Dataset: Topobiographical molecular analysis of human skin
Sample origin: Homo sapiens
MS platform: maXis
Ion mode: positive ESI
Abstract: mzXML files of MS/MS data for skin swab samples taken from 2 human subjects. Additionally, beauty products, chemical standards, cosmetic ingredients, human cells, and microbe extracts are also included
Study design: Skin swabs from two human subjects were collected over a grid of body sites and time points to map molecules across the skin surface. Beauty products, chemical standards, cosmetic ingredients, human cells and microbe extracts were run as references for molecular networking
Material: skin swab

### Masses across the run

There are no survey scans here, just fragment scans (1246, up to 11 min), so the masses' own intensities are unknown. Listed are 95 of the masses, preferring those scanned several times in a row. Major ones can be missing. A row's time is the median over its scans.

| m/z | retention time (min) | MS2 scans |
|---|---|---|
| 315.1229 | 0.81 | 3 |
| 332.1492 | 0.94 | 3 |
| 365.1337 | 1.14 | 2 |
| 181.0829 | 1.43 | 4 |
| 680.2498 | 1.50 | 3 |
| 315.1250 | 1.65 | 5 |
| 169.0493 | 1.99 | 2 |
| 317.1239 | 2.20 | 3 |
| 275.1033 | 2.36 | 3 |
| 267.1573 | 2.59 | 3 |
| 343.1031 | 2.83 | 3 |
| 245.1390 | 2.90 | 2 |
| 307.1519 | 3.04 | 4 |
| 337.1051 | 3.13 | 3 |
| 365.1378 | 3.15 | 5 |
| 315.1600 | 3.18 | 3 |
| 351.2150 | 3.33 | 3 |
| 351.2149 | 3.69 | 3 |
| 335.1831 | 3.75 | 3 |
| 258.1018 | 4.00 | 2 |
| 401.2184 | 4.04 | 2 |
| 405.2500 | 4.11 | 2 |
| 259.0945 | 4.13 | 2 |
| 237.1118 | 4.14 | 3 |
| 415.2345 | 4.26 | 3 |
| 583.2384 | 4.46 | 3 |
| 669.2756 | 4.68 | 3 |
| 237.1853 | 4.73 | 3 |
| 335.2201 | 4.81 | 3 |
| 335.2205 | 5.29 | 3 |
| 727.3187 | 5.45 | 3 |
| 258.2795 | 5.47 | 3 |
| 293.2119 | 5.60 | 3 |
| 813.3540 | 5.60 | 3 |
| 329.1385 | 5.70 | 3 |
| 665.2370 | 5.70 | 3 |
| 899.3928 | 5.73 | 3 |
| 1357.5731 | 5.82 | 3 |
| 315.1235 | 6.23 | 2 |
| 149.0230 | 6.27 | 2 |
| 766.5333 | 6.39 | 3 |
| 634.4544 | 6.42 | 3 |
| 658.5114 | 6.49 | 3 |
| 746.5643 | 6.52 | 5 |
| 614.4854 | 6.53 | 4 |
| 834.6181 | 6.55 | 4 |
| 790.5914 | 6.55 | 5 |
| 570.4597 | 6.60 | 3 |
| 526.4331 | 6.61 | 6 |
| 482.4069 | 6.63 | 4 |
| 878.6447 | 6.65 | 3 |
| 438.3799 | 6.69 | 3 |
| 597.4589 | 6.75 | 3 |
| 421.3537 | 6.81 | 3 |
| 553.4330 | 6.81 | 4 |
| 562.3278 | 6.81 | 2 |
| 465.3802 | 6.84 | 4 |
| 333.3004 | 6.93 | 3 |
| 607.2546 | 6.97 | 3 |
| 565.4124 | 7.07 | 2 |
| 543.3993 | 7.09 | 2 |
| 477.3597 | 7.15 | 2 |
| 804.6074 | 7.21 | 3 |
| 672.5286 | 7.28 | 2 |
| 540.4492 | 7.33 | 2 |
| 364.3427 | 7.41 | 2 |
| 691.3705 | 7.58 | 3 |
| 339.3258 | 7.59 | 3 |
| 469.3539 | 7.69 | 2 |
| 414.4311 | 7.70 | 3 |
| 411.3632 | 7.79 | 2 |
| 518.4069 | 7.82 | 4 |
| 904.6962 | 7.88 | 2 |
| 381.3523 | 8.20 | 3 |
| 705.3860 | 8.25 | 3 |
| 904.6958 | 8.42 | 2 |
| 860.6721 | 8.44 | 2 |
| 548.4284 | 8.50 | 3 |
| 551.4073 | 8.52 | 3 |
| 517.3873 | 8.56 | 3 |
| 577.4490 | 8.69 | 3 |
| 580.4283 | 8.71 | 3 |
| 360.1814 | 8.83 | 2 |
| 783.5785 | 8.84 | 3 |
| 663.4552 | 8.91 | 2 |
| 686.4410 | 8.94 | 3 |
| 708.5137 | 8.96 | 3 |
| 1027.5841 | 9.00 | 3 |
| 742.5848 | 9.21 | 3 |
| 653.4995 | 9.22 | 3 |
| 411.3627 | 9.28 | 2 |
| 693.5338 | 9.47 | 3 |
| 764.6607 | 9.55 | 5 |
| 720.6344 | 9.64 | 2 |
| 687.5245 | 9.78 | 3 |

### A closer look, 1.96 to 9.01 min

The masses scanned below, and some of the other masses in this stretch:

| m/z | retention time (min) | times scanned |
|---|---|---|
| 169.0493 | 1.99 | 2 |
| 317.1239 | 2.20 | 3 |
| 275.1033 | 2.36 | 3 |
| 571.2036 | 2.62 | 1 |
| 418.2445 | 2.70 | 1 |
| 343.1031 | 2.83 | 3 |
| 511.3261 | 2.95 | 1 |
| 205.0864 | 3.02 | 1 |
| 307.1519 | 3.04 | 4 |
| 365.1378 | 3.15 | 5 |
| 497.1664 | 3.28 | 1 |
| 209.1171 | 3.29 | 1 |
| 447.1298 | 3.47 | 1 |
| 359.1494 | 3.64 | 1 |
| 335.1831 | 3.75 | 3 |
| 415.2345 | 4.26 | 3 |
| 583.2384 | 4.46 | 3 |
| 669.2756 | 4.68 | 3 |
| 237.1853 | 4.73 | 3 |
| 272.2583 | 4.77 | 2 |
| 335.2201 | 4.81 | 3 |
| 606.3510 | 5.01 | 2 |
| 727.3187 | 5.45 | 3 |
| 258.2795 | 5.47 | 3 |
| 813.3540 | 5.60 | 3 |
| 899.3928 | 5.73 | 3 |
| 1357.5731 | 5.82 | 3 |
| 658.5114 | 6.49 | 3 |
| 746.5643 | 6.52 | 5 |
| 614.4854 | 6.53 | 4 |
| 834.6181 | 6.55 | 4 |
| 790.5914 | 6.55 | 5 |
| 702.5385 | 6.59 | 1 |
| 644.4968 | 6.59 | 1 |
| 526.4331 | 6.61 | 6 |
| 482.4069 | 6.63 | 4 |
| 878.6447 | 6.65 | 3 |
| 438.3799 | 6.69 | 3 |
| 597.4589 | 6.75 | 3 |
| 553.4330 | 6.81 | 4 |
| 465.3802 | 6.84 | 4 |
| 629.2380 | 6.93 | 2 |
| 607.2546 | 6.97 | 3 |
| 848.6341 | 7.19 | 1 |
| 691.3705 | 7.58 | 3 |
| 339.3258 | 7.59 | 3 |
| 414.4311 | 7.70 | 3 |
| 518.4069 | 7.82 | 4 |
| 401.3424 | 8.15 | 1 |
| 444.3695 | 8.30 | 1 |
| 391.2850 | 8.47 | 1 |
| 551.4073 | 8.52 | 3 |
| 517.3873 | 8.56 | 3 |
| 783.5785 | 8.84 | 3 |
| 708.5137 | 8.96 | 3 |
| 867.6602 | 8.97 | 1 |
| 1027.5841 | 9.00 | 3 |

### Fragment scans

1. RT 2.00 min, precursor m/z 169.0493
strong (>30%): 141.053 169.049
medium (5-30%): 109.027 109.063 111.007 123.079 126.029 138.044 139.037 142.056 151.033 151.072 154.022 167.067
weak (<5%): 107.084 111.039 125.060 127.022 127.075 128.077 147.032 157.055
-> Peaks explained: 141.053 C7H9O3+, 139.037 C7H7O3+, 111.007 C5H3O3+, 109.027 C6H5O2+. The ion is C8H9O4+. Confidence 0.99.
Possible structures for C8H8O4 [M+H]+ (probability):
2,6-Dimethoxyquinone, COC1=CC(=O)C=C(OC)C1=O (0.08)
(2-hydroxy-4-methoxyphenyl) formate, COc1ccc(OC=O)c(O)c1 (0.07)
(4-methoxy-6-oxocyclohexa-1,3-dien-1-yl) formate, COC1=CC=C(OC=O)C(=O)C1 (0.05)
other (0.80)

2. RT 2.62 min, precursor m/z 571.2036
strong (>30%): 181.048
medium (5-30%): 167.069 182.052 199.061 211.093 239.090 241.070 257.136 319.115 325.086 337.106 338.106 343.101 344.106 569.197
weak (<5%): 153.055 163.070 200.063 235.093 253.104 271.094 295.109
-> Fragments: 343.101 C15H19O9+, 181.048 C9H9O4+, 167.069 C9H11O3+. Likely formula C26H34O14 ([M+H]+, ion C26H35O14+). Confidence 0.90.

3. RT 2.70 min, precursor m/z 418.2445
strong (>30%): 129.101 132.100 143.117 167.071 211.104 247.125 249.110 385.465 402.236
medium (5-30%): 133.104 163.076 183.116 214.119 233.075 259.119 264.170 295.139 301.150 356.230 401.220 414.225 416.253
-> Precursor loses NH3 to 401.220. Tentative composition C20H36NO8+. Another ion of the same compound would help confirm this.

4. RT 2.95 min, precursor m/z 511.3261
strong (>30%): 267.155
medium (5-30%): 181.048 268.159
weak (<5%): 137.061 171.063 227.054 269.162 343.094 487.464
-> The ion is C26H48NaO8+. Confidence 0.98.

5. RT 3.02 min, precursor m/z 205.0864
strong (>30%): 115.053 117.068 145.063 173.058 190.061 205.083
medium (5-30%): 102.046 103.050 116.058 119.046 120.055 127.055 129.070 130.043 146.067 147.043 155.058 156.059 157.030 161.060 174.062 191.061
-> Peaks explained: 173.058 C11H9O2+, 145.063 C10H9O+, 115.053 C9H7+. The ion is C12H13O3+. Confidence 0.96.

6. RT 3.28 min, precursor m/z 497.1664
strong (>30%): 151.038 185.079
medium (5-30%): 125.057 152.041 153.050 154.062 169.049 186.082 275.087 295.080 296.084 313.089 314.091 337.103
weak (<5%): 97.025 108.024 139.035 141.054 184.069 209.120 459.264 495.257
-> Fragments: 313.089 C14H17O8+, 185.079 C9H13O4+, 169.049 C8H9O4+, 151.038 C8H7O3+. Likely formula C23H28O12 ([M+H]+, ion C23H29O12+). Confidence 0.95.
Possible structures for C23H28O12 [M+H]+ (probability):
COc1cc(C(=O)OCC2OC(Oc3cc(OC)c(OC)c(OC)c3)C(O)C(O)C2O)ccc1O (0.52)
other (0.48)

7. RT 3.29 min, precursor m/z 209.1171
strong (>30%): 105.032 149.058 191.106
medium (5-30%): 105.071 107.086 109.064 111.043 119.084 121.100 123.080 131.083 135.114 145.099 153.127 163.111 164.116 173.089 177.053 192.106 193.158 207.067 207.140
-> Assigned ions: 191.106 C12H15O2+, 163.111 C11H15O+, 149.058 C9H9O2+, 145.099 C11H13+, 111.043 C6H7O2+, 105.032 C7H5O+. The ion is C12H17O3+. Confidence 0.96.

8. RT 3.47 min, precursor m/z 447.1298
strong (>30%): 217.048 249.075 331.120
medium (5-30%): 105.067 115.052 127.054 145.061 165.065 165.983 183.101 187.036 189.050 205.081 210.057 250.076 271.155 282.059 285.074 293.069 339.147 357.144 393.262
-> Likely formula C22H22O10 ([M+H]+, ion C22H23O10+). A better scan would help confirm this. Confidence 0.90.

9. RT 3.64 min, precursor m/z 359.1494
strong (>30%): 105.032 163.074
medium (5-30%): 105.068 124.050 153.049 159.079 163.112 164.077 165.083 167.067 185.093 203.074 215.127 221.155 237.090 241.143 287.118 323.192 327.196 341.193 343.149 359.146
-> Peaks explained: 163.074 C10H11O2+, 105.032 C7H5O+. Tentative composition C20H23O6+. Confidence 0.60.

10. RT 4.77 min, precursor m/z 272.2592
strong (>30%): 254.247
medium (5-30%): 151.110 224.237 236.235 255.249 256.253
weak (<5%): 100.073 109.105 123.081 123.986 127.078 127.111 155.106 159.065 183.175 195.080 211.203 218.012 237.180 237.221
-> Assigned ions: 254.247 C16H32NO+, 236.235 C16H30N+, 224.237 C15H30N+. Likely formula C16H33NO2 ([M+H]+, ion C16H34NO2+). Confidence 0.95.

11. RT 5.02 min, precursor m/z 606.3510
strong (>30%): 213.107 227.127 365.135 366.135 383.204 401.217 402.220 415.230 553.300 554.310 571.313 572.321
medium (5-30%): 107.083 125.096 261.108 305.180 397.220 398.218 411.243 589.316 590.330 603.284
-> Assigned ions: 401.217 C20H33O8+, 227.127 C12H19O4+. The ion is C29H52NO12+. Confidence 0.98.

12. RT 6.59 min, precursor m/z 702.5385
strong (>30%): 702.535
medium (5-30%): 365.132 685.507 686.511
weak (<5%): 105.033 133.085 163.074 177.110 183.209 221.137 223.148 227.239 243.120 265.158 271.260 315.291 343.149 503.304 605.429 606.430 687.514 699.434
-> Assigned ions: 685.507 C35H73O12+, 221.137 C10H21O5+, 177.110 C8H17O4+, 133.085 C6H13O3+. Likely formula C35H72O12 ([M+NH4]+, ion C35H76NO12+). Confidence 0.91.

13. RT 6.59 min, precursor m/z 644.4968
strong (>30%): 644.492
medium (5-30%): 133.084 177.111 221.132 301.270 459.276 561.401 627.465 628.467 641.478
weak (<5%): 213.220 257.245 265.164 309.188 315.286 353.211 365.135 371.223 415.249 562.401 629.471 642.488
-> Assigned ions: 627.465 C32H67O11+, 221.132 C17H17+, 177.111 C8H17O4+, 133.084 C6H13O3+. The ion is C32H70NO11+. Confidence 1.00.

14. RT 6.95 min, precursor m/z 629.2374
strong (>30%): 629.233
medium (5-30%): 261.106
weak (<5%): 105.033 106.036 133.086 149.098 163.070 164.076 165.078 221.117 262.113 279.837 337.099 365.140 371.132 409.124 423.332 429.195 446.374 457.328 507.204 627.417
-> Likely formula C34H38O10 ([M+Na]+, ion C34H38NaO10+). Another ion of the same compound would help confirm this. Confidence 0.91.

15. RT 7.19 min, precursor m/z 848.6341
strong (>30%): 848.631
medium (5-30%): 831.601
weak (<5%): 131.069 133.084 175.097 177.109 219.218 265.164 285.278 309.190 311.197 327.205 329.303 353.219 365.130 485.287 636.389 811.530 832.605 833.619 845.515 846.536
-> Likely formula C42H86O15 ([M+NH4]+, ion C42H90NO15+). Confidence 0.91. Likely class: Organooxygen compounds.
Possible structures for C42H86O15 [M+NH4]+ (probability):
CCCCCCCCCCCCCCOCCOCCOCCOCCOCCOCCOCCOCCOCCOCCOCCOCCOCCOCCO (0.45)
other (0.55)

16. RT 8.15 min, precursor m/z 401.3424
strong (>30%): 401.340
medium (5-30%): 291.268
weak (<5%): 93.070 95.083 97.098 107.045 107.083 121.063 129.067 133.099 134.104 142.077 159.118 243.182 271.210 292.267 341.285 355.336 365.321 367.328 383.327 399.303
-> Peaks explained: 383.327 C27H43O+, 365.321 C27H41+, 291.268 C20H35O+, 159.118 C12H15+. The ion is C27H45O2+. Confidence 0.97.
Possible structures for C27H44O2 [M+H]+ (probability):
alfacalcidol, C=C1C(=CC=C2CCCC3(C)C2CCC3C(C)CCCC(C)C)CC(O)CC1O (0.32)
cholesta-5,7-dien-3beta,25-diol, CC(CCCC(C)(C)O)C1CCC2C3=CC=C4CC(O)CCC4(C)C3CCC21C (0.09)
Cholesta-5,7-diene-1,3-diol, CC(C)CCCC(C)C1CCC2C3=CC=C4CC(O)CC(O)C4(C)C3CCC21C (0.07)
CC(C)CCCC(C)C1CCC23OC24C(=O)CC2CCCCC2(C)C4CCC13C (0.03)
CC(C)CCCC(C)C1CCC2=C3C(=O)CC4CC(O)CCC4(C)C3CCC21C (0.03)
other (0.46)

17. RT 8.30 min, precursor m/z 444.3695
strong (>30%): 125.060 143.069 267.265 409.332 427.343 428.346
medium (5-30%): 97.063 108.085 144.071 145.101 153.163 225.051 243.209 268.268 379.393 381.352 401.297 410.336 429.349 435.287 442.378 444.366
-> Assigned product ions: 427.343 C25H47O5+, 409.332 C25H45O4+, 267.265 C18H35O+, 143.069 C7H11O3+, 125.060 C7H9O2+, 97.063 C6H9O+. Likely formula C25H46O5 ([M+NH4]+, ion C25H50NO5+). Confidence 0.93. Likely class: Fatty Acyls.

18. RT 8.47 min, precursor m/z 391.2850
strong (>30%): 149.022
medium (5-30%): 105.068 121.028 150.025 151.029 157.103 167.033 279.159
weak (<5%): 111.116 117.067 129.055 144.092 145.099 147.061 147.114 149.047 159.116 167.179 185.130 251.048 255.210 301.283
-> Assigned product ions: 279.159 C16H23O4+, 167.033 C8H7O4+, 149.022 C8H5O3+, 121.028 C7H5O2+. Likely formula C24H38O4 ([M+H]+, ion C24H39O4+). Confidence 0.91.

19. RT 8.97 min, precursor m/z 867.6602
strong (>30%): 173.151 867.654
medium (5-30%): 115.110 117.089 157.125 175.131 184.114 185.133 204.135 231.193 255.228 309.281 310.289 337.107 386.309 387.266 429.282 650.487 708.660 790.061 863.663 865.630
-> Assigned product ions: 309.281 C20H37O2+, 255.228 C16H31O2+, 185.133 C14H17+, 173.151 C10H21O2+, 117.089 C6H13O2+, 115.110 C7H15O+. A weak lead: PE 44:5, C49H88NO8P, [M+NH4]+. Confidence 0.58.

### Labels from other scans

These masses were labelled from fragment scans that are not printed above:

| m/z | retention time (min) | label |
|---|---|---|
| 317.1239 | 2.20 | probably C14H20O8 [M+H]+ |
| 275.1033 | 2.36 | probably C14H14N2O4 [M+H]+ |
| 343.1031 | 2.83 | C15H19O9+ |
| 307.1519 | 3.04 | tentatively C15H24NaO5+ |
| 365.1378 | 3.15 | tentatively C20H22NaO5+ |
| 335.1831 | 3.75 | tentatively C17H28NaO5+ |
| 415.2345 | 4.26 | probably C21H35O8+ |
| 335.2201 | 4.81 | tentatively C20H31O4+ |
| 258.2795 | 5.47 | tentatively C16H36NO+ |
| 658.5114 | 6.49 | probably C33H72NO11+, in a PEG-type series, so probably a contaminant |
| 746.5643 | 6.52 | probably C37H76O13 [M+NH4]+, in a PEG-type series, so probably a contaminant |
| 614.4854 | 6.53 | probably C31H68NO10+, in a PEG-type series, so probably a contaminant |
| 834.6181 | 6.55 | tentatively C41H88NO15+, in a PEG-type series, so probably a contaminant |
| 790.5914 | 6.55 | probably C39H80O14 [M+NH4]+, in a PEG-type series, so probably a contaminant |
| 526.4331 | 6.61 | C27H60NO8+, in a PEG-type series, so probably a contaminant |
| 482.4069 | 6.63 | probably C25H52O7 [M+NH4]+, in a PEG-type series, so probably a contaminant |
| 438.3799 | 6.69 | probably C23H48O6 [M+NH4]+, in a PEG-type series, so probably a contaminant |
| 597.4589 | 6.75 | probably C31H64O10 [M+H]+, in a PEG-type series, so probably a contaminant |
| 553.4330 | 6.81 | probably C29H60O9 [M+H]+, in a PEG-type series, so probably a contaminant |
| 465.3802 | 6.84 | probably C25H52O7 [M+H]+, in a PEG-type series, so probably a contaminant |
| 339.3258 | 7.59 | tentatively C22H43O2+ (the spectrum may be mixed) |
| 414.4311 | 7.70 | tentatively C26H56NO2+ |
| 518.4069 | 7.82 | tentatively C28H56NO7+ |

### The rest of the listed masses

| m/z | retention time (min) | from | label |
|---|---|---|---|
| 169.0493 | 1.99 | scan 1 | C8H9O4+ |
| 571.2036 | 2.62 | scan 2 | probably C26H34O14 [M+H]+ |
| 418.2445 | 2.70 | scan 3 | tentatively C20H36NO8+ |
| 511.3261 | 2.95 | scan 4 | C26H48NaO8+ |
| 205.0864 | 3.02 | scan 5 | C12H13O3+ |
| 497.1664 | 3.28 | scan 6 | probably C23H28O12 [M+H]+ |
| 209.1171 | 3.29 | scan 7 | C12H17O3+ |
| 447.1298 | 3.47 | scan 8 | probably C22H22O10 [M+H]+ |
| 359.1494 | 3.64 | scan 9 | tentatively C20H23O6+ |
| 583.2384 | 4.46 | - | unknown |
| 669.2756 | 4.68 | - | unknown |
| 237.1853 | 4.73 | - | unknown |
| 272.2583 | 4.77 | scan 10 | probably C16H33NO2 [M+H]+ |
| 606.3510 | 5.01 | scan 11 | C29H52NO12+ |
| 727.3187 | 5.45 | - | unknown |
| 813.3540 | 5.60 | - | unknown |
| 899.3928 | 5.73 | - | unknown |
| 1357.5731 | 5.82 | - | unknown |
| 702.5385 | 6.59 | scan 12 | probably C35H72O12 [M+NH4]+, in a PEG-type series, so probably a contaminant |
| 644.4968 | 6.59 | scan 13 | C32H70NO11+ |
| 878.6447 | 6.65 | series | probably an ethoxylated polymer, in a series 44.026 Da apart in neutral mass |
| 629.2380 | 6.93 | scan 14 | probably C34H38O10 [M+Na]+ |
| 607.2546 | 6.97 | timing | probably [M+H]+ of the molecule that gives 629.2380 (C34H38O10) |
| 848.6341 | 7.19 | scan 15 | probably C42H86O15 [M+NH4]+, in a PEG-type series, so probably a contaminant |
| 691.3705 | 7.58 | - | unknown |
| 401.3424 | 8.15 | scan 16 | C27H45O2+ |
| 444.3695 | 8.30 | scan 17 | probably C25H46O5 [M+NH4]+ |
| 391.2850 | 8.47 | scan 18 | probably C24H38O4 [M+H]+ |
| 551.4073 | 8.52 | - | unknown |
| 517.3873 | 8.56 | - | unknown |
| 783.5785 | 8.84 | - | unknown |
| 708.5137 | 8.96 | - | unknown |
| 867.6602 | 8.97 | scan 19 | tentatively PE 44:5, C49H88NO8P [M+NH4]+ |
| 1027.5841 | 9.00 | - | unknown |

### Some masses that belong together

- At 6.93 min, 2 masses probably come from one molecule, C34H38O10: 629.2380 [M+Na]+ and 607.2546 [M+H]+.